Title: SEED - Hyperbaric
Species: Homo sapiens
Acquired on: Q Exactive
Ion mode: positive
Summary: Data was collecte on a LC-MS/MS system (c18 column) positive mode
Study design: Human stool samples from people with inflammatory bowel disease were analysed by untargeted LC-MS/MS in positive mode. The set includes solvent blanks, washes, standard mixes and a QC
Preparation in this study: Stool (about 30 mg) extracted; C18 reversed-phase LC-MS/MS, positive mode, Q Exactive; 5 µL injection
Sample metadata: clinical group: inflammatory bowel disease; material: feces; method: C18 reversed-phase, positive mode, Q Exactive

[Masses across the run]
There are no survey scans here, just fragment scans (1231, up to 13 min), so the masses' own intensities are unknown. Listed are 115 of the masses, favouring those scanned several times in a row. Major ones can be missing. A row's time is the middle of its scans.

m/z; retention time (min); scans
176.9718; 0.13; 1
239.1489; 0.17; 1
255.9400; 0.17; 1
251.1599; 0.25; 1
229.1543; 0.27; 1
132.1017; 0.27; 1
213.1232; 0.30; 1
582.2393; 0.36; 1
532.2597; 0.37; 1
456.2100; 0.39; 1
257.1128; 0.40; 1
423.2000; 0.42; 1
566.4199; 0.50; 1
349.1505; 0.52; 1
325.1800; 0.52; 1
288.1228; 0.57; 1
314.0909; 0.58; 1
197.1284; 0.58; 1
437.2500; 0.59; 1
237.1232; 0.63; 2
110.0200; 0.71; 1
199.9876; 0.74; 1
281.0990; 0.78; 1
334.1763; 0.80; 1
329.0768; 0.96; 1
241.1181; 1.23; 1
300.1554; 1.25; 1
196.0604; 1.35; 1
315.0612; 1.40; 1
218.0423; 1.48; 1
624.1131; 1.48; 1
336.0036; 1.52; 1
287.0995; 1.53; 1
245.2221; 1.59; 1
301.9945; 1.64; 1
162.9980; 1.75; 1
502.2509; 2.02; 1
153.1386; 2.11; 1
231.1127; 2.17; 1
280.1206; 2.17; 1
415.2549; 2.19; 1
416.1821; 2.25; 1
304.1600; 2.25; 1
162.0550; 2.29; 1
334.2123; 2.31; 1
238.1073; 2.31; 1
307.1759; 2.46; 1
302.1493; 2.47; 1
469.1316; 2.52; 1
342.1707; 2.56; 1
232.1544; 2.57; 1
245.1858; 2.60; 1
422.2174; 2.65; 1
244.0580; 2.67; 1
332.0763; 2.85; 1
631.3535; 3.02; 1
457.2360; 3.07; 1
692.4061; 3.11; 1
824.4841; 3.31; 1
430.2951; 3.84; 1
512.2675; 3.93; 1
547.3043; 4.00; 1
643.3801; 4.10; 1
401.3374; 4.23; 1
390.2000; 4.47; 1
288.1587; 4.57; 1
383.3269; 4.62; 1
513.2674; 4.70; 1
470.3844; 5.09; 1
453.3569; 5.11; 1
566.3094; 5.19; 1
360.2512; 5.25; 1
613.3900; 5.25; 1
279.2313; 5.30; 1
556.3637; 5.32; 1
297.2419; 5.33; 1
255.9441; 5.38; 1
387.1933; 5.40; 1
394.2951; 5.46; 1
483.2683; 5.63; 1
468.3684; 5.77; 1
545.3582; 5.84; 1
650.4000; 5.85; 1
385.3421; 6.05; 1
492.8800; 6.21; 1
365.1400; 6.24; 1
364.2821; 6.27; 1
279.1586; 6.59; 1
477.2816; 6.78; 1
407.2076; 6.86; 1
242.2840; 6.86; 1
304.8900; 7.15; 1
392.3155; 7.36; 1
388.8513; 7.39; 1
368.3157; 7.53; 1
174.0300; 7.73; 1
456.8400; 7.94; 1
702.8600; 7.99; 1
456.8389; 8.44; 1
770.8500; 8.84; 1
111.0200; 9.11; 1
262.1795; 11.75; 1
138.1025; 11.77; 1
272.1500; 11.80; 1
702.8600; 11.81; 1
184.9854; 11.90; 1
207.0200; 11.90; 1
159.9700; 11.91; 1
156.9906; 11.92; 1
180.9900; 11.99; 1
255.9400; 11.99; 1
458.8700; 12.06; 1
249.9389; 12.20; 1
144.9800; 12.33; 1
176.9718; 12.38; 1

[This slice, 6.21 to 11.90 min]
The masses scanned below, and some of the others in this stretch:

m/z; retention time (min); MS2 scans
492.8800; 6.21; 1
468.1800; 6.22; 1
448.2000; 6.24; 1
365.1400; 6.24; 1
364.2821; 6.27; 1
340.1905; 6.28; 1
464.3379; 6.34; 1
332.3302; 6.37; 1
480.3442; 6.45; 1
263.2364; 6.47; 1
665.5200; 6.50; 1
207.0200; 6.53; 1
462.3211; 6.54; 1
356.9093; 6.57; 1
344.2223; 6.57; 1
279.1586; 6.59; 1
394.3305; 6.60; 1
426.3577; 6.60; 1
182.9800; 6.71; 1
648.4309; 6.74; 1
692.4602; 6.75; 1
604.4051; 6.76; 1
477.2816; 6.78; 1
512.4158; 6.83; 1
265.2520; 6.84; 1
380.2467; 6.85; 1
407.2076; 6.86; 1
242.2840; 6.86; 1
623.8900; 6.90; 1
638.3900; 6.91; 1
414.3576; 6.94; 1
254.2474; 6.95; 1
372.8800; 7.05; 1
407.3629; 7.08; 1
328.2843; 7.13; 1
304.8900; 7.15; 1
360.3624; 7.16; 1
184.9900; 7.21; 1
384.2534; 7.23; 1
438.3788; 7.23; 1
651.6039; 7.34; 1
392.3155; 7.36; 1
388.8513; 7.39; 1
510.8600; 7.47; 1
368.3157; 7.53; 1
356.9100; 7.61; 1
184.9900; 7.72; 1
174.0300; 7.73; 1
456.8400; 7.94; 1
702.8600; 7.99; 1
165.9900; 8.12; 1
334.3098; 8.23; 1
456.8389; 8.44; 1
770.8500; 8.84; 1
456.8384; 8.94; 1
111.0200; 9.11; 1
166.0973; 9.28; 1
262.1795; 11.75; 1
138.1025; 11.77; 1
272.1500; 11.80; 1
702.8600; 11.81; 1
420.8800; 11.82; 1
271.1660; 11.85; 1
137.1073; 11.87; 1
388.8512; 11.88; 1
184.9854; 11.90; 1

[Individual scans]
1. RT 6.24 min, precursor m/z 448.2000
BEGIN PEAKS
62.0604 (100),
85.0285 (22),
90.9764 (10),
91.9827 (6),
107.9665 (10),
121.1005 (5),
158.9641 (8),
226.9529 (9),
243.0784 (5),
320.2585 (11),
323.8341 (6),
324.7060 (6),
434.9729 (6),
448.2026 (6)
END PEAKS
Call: By mass alone: 121.1005 C9H13+, 85.0285 C4H5O2+, 62.0604 C2H8NO+. No formula scored well. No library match.

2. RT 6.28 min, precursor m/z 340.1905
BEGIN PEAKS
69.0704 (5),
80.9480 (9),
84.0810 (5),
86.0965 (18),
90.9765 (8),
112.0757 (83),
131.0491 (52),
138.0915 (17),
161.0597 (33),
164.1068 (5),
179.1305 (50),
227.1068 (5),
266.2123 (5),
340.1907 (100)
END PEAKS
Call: Composition C21H26NO3+; not identified further. Estimated probability 0.99.
Peaks:
69.0704 C5H9+
84.0810 C5H10N+
86.0965 C5H12N+
112.0757 C6H10NO+
131.0491 C9H7O+
138.0915 C8H12NO+
161.0597 C10H9O2+
164.1068 C10H14NO+
179.1305 C11H17NO+•
227.1068 C15H15O2+
340.1907 C21H26NO3+ precursor

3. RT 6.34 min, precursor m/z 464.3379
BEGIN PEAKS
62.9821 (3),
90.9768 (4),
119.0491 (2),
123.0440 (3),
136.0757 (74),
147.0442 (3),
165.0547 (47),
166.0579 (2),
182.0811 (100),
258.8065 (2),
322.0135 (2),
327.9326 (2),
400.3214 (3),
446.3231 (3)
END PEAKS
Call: Likely formula C27H45NO5 ([M+H]+, ion C27H46NO5+). Estimated probability 0.99. Likely class: Carboxylic acids and derivatives.
Peaks:
136.0757 C8H10NO+
165.0547 C9H9O3+
182.0811 C9H12NO3+

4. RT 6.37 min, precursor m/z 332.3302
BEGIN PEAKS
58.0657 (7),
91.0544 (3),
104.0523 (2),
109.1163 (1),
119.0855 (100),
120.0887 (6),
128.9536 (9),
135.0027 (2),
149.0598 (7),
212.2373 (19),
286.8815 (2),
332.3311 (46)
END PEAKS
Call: [M]+ of C23H42N; probably dodecyl-[(4-ethylphenyl)methyl]-dimethylazanium, CCCCCCCCCCCC[N+](C)(C)Cc1ccc(CC)cc1 or a near isomer. Estimated probability 0.72. Likely class: Benzene and substituted derivatives.
Peaks:
58.0657 C3H8N+
119.0855 C9H11+
212.2373 C14H30N+
332.3311 C23H42N+ precursor

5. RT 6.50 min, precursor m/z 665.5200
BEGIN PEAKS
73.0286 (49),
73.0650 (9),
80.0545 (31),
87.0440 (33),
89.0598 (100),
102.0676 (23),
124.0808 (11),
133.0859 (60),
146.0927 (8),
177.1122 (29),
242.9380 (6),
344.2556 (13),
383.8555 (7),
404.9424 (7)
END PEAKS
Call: Best ion formula, uncertain: C36H73O10+. Estimated probability 0.56.
Peaks:
73.0286 C3H5O2+
73.0650 C4H9O+
87.0440 C4H7O2+

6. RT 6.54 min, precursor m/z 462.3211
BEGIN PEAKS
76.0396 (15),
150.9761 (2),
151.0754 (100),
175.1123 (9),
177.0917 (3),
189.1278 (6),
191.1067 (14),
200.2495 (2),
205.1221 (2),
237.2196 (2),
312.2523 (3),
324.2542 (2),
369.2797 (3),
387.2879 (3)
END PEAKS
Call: Composition C27H44NO5+; not identified further. Estimated probability 1.00.
Peaks:
76.0396 C2H6NO2+
151.0754 C9H11O2+
175.1123 C12H15O+
189.1278 C13H17O+
191.1067 C12H15O2+

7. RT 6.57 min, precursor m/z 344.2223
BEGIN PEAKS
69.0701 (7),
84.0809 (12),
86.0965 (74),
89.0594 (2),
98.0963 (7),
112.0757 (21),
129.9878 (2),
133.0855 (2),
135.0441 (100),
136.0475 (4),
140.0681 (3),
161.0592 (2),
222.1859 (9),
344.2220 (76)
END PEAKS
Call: [M+H]+ of Piperolein B (C21H29NO3); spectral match. C(CCCCC=Cc1ccc2c(c1)OCO2)CC(=O)N1CCCCC1.
Peaks:
69.0701 C5H9+
84.0809 C5H10N+ tetrahydropyridinium (piperidine type)
86.0965 C5H12N+ from *N1CCCCC1
98.0963 C6H12N+
112.0757 C6H10NO+ from *C(=O)N1CCCCC1
135.0441 C8H7O2+
222.1859 C14H24NO+ from *C=CCCCCCCC(=O)N1CCCCC1
344.2220 C21H30NO3+ precursor

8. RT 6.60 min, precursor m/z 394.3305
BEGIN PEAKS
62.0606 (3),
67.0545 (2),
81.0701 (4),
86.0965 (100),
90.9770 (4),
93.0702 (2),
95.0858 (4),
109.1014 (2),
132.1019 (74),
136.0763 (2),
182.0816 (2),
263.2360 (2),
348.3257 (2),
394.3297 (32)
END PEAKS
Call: [M+H]+ of FA 18:2 amide of leucine, C24H43NO3; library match, given at the level the spectrum supports. Belongs to N-acyl amide.
Peaks:
67.0545 C5H7+
81.0701 C6H9+
86.0965 C5H12N+
93.0702 C7H9+
95.0858 C7H11+
109.1014 C8H13+
132.1019 C6H14NO2+
263.2360 C18H31O+
348.3257 C23H42NO+ (loss of CH2O2)
394.3297 C24H44NO3+ precursor

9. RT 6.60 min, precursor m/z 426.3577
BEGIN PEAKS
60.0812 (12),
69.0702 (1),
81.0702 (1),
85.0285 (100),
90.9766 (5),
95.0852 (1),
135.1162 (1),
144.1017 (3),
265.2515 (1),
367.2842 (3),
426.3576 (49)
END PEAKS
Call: Level 3: CAR 18:1 | C25H47NO4 | [M+H]+.
Peaks:
60.0812 C3H10N+
85.0285 C4H5O2+
426.3576 C25H48NO4+ precursor

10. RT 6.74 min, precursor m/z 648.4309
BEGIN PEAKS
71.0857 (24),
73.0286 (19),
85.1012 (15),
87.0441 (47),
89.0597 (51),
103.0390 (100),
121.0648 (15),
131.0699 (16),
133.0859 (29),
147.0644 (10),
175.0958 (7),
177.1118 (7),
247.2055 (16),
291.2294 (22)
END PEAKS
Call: Likely formula C33H58O11 ([M+NH4]+, ion C33H62NO11+). Estimated probability 0.97.
Structure candidates for C33H58O11 [M+NH4]+, most likely first:
CCCCCCCCCc1ccc(OCCOCCOCCOCCOCCOCCOCCOCCOCC(=O)O)cc1 (in silico), p=11%
CCC(C)CCC(CC)c1ccc(OCCOCCOCCOCCOCCOCCOCCOCCOCC(=O)O)cc1, p=5%
something else, p=84%
Peaks:
71.0857 C5H11+
73.0286 C3H5O2+
85.1012 C6H13+
87.0441 C4H7O2+
89.0597 C4H9O2+
103.0390 C4H7O3+
121.0648 C8H9O+
131.0699 C6H11O3+
133.0859 C6H13O3+
147.0644 C6H11O4+
175.0958 C8H15O4+
177.1118 C8H17O4+
247.2055 C17H27O+

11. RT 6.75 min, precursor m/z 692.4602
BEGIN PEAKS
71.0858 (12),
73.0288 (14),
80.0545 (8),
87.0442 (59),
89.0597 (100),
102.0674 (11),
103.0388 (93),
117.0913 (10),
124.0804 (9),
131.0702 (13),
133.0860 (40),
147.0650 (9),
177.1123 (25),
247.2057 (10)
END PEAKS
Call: [M+NH4]+ of C35H62O12; a weak lead is CCCCCCCCCc1ccc(OCCOCCOCCOCCOCCOCCOCCOCCOCCOCC(=O)O)cc1 or something close to it. Estimated probability 0.52.
Structure candidates for C35H62O12 [M+NH4]+, most likely first:
CCCCCCCCCc1ccc(OCCOCCOCCOCCOCCOCCOCCOCCOCCOCC(=O)O)cc1, p=42%
CCC(C)CCC(CC)c1ccc(OCCOCCOCCOCCOCCOCCOCCOCCOCCOCC(=O)O)cc1, p=6%
something else, p=52%
Peaks:
71.0858 C5H11+
73.0288 C3H5O2+
87.0442 C4H7O2+
89.0597 C4H9O2+
103.0388 C4H7O3+
117.0913 C6H13O2+
131.0702 C6H11O3+
133.0860 C6H13O3+
147.0650 C6H11O4+
177.1123 C8H17O4+
247.2057 C17H27O+

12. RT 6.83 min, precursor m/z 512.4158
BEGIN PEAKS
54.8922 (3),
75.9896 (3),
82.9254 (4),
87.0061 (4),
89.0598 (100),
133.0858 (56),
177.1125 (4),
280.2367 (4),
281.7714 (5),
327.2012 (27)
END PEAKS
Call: Likely formula C26H54O8 ([M+NH4]+, ion C26H58NO8+). Estimated probability 0.95. Likely class: Organooxygen compounds.
Peaks:
89.0598 C4H9O2+
133.0858 C6H13O3+
327.2012 C14H31O8+

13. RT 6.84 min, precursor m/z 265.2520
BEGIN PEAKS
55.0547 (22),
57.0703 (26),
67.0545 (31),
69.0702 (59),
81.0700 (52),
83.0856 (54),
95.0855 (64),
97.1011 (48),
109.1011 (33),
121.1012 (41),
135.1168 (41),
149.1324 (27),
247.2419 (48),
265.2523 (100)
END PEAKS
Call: Composition C18H33O+; not identified further. Estimated probability 1.00. Likely class: Fatty Acyls.
Peaks:
55.0547 C4H7+
57.0703 C4H9+
67.0545 C5H7+
69.0702 C5H9+
81.0700 C6H9+
83.0856 C6H11+
95.0855 C7H11+
97.1011 C7H13+
109.1011 C8H13+
121.1012 C9H13+
135.1168 C10H15+
149.1324 C11H17+
247.2419 C18H31+ (loss of H2O)
265.2523 C18H33O+ precursor

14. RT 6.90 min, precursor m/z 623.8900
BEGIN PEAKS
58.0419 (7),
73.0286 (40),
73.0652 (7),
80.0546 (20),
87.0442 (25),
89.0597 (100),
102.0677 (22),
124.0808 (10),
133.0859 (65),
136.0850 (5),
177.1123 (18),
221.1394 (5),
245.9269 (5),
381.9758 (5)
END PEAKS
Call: By mass alone: 133.0859 C6H13O3+, 89.0597 C4H9O2+, 87.0442 C4H7O2+, 73.0652 C4H9O+, 73.0286 C3H5O2+. Commonly read as 133.0859 (polyethylene glycol unit), 89.0597 (polyethylene glycol unit), though other structures fit. No formula scored well. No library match.

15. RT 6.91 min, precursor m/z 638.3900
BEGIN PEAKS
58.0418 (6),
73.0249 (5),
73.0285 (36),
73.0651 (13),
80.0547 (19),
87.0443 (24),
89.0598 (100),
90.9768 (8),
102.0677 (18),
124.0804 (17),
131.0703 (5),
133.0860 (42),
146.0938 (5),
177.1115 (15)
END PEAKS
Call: By mass alone: 133.0860 C6H13O3+, 131.0703 C6H11O3+, 89.0598 C4H9O2+, 87.0443 C4H7O2+, 73.0651 C4H9O+, 73.0285 C3H5O2+. Commonly read as 133.0860 (polyethylene glycol unit), 89.0598 (polyethylene glycol unit), though other structures fit. No formula scored well. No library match.

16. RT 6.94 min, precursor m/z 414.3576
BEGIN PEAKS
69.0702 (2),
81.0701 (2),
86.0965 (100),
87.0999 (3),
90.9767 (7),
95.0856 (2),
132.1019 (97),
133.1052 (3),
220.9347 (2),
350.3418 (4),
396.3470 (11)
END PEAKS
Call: Composition C24H48NO4+; not identified further. Estimated probability 1.00. Likely class: Carboxylic acids and derivatives.
Peaks:
86.0965 C5H12N+
132.1019 C6H14NO2+
350.3418 C23H44NO+ (loss of CH2O2 + H2O)
396.3470 C24H46NO3+ (loss of H2O)

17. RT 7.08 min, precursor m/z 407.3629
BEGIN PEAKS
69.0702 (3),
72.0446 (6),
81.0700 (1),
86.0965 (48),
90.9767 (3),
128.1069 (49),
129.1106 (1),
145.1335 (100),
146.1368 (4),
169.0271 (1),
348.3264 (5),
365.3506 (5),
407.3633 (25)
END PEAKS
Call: Likely formula C25H46N2O2 ([M+H]+, ion C25H47N2O2+). Estimated probability 0.95. Likely class: Carboximidic acids and derivatives.
Peaks:
72.0446 C3H6NO+
86.0965 C5H12N+
128.1069 C7H14NO+
145.1335 C7H17N2O+
348.3264 C23H42NO+ (loss of C2H5NO)
407.3633 C25H47N2O2+ precursor

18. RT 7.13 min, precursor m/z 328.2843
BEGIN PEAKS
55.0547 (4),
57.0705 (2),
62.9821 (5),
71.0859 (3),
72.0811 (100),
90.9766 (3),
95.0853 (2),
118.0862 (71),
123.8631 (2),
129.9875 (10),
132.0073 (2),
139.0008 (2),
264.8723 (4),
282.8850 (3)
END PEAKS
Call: Likely formula C19H37NO3 ([M+H]+, ion C19H38NO3+). Estimated probability 0.98. Likely class: Carboxylic acids and derivatives.
Peaks:
55.0547 C4H7+
72.0811 C4H10N+
118.0862 C5H12NO2+

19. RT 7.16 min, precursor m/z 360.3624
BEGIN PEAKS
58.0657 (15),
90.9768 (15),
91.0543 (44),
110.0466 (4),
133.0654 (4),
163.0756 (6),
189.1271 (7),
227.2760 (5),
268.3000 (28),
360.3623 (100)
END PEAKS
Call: [M]+ of C25H46N: Cetalkonium, CCCCCCCCCCCCCCCC[N+](C)(C)Cc1ccccc1, or an isomer much like it. Estimated probability 0.93.
Peaks:
58.0657 C3H8N+
91.0543 C7H7+
268.3000 C18H38N+ (loss of C7H8)
360.3623 C25H46N+ precursor

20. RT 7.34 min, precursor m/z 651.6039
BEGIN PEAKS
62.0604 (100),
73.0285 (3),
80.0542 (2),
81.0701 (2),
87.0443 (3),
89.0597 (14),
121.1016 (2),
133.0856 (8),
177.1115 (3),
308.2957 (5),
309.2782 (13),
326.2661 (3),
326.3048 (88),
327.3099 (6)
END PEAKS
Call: Composition C40H79N2O4+; not identified further. Estimated probability 1.00. Likely class: Organonitrogen compounds.
Peaks:
62.0604 C2H8NO+
308.2957 C20H38NO+
309.2782 C20H37O2+
326.3048 C20H40NO2+

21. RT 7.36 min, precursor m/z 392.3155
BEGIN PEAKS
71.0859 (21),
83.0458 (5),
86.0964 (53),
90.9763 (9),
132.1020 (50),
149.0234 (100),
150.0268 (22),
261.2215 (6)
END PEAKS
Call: A weak lead: FA 18:3 amide of leucine, C24H41NO3, [M+H]+. Estimated probability 0.66.
Peaks:
71.0859 C5H11+
86.0964 C5H12N+
132.1020 C6H14NO2+
149.0234 C8H5O3+
261.2215 C18H29O+

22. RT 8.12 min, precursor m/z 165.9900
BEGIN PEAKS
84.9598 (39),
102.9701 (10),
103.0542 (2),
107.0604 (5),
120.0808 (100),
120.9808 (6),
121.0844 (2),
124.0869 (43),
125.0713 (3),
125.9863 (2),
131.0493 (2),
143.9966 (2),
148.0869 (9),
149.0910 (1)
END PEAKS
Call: No formula scored well. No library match.

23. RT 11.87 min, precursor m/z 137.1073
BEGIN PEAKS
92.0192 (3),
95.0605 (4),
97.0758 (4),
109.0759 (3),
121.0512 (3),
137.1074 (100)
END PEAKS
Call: Likely formula C8H12N2 ([M+H]+, ion C8H13N2+). Estimated probability 0.93.
Structure candidates for C8H12N2 [M+H]+, most likely first:
2-Methyl-3-propylpyrazine, CCCc1nccnc1C, p=12%
2-Methyl-5-propylpyrazine, CCCc1cnc(C)cn1, p=8%
3,5-dimethyl-1-prop-2-enylpyrazole, C=CCn1nc(C)cc1C, p=4%
something else, p=76%
Peaks:
95.0605 C5H7N2+ (loss of C3H6)
97.0758 C5H9N2+ (loss of C3H4)
109.0759 C6H9N2+ (loss of C2H4)
137.1074 C8H13N2+ precursor

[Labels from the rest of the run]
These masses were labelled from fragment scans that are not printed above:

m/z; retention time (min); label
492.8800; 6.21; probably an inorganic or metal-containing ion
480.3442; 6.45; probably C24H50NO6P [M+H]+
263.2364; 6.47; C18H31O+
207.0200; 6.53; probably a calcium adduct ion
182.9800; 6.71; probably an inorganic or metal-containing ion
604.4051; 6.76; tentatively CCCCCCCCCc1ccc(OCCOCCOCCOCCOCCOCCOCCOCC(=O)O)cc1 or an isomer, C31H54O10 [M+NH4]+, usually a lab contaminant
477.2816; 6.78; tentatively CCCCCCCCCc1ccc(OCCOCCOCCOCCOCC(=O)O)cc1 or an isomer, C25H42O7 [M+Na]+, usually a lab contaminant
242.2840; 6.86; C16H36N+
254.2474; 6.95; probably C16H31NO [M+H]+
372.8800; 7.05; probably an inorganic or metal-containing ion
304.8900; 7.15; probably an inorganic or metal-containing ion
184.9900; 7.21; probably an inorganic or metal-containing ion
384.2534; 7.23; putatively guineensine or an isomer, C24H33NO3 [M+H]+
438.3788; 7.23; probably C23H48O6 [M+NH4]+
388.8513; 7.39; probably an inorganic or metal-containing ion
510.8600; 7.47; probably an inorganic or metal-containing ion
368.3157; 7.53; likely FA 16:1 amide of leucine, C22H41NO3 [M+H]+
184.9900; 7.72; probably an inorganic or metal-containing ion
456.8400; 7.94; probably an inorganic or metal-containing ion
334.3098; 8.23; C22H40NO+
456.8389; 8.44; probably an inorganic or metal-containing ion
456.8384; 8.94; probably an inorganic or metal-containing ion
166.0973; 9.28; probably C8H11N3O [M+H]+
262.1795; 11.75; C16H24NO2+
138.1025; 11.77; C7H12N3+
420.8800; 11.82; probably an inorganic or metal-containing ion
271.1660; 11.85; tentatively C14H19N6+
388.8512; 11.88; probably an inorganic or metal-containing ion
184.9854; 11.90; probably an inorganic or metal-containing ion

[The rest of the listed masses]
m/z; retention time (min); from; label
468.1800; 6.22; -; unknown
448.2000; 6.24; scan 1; unknown
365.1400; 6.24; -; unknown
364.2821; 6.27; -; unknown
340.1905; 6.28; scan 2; C21H26NO3+
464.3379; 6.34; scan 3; probably C27H45NO5 [M+H]+
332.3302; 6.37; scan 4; likely dodecyl-[(4-ethylphenyl)methyl]-dimethylazanium or an isomer, C23H42N [M]+, usually a lab contaminant
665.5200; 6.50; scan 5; tentatively C36H73O10+
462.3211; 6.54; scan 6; C27H44NO5+
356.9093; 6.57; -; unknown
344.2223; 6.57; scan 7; putatively Piperolein B, C21H29NO3 [M+H]+
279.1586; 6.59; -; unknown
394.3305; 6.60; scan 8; putatively FA 18:2 amide of leucine, C24H43NO3 [M+H]+
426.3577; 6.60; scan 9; CAR 18:1, C25H47NO4 [M+H]+
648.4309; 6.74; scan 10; probably C33H58O11 [M+NH4]+
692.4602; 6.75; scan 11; tentatively CCCCCCCCCc1ccc(OCCOCCOCCOCCOCCOCCOCCOCCOCCOCC(=O)O)cc1 or an isomer, C35H62O12 [M+NH4]+, usually a lab contaminant
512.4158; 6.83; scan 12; probably C26H54O8 [M+NH4]+
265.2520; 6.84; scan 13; C18H33O+
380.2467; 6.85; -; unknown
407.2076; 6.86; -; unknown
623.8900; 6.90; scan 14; unknown
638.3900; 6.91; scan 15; unknown
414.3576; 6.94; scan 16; C24H48NO4+
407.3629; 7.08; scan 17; probably C25H46N2O2 [M+H]+
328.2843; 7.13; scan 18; probably C19H37NO3 [M+H]+
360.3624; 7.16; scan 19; Cetalkonium or an isomer, C25H46N [M]+, usually a lab contaminant
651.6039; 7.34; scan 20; C40H79N2O4+
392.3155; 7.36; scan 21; tentatively FA 18:3 amide of leucine, C24H41NO3 [M+H]+
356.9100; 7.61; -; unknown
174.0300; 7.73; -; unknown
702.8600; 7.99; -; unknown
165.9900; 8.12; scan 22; unknown
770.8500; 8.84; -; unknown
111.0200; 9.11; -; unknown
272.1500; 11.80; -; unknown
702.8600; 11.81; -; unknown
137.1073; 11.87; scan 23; probably C8H12N2 [M+H]+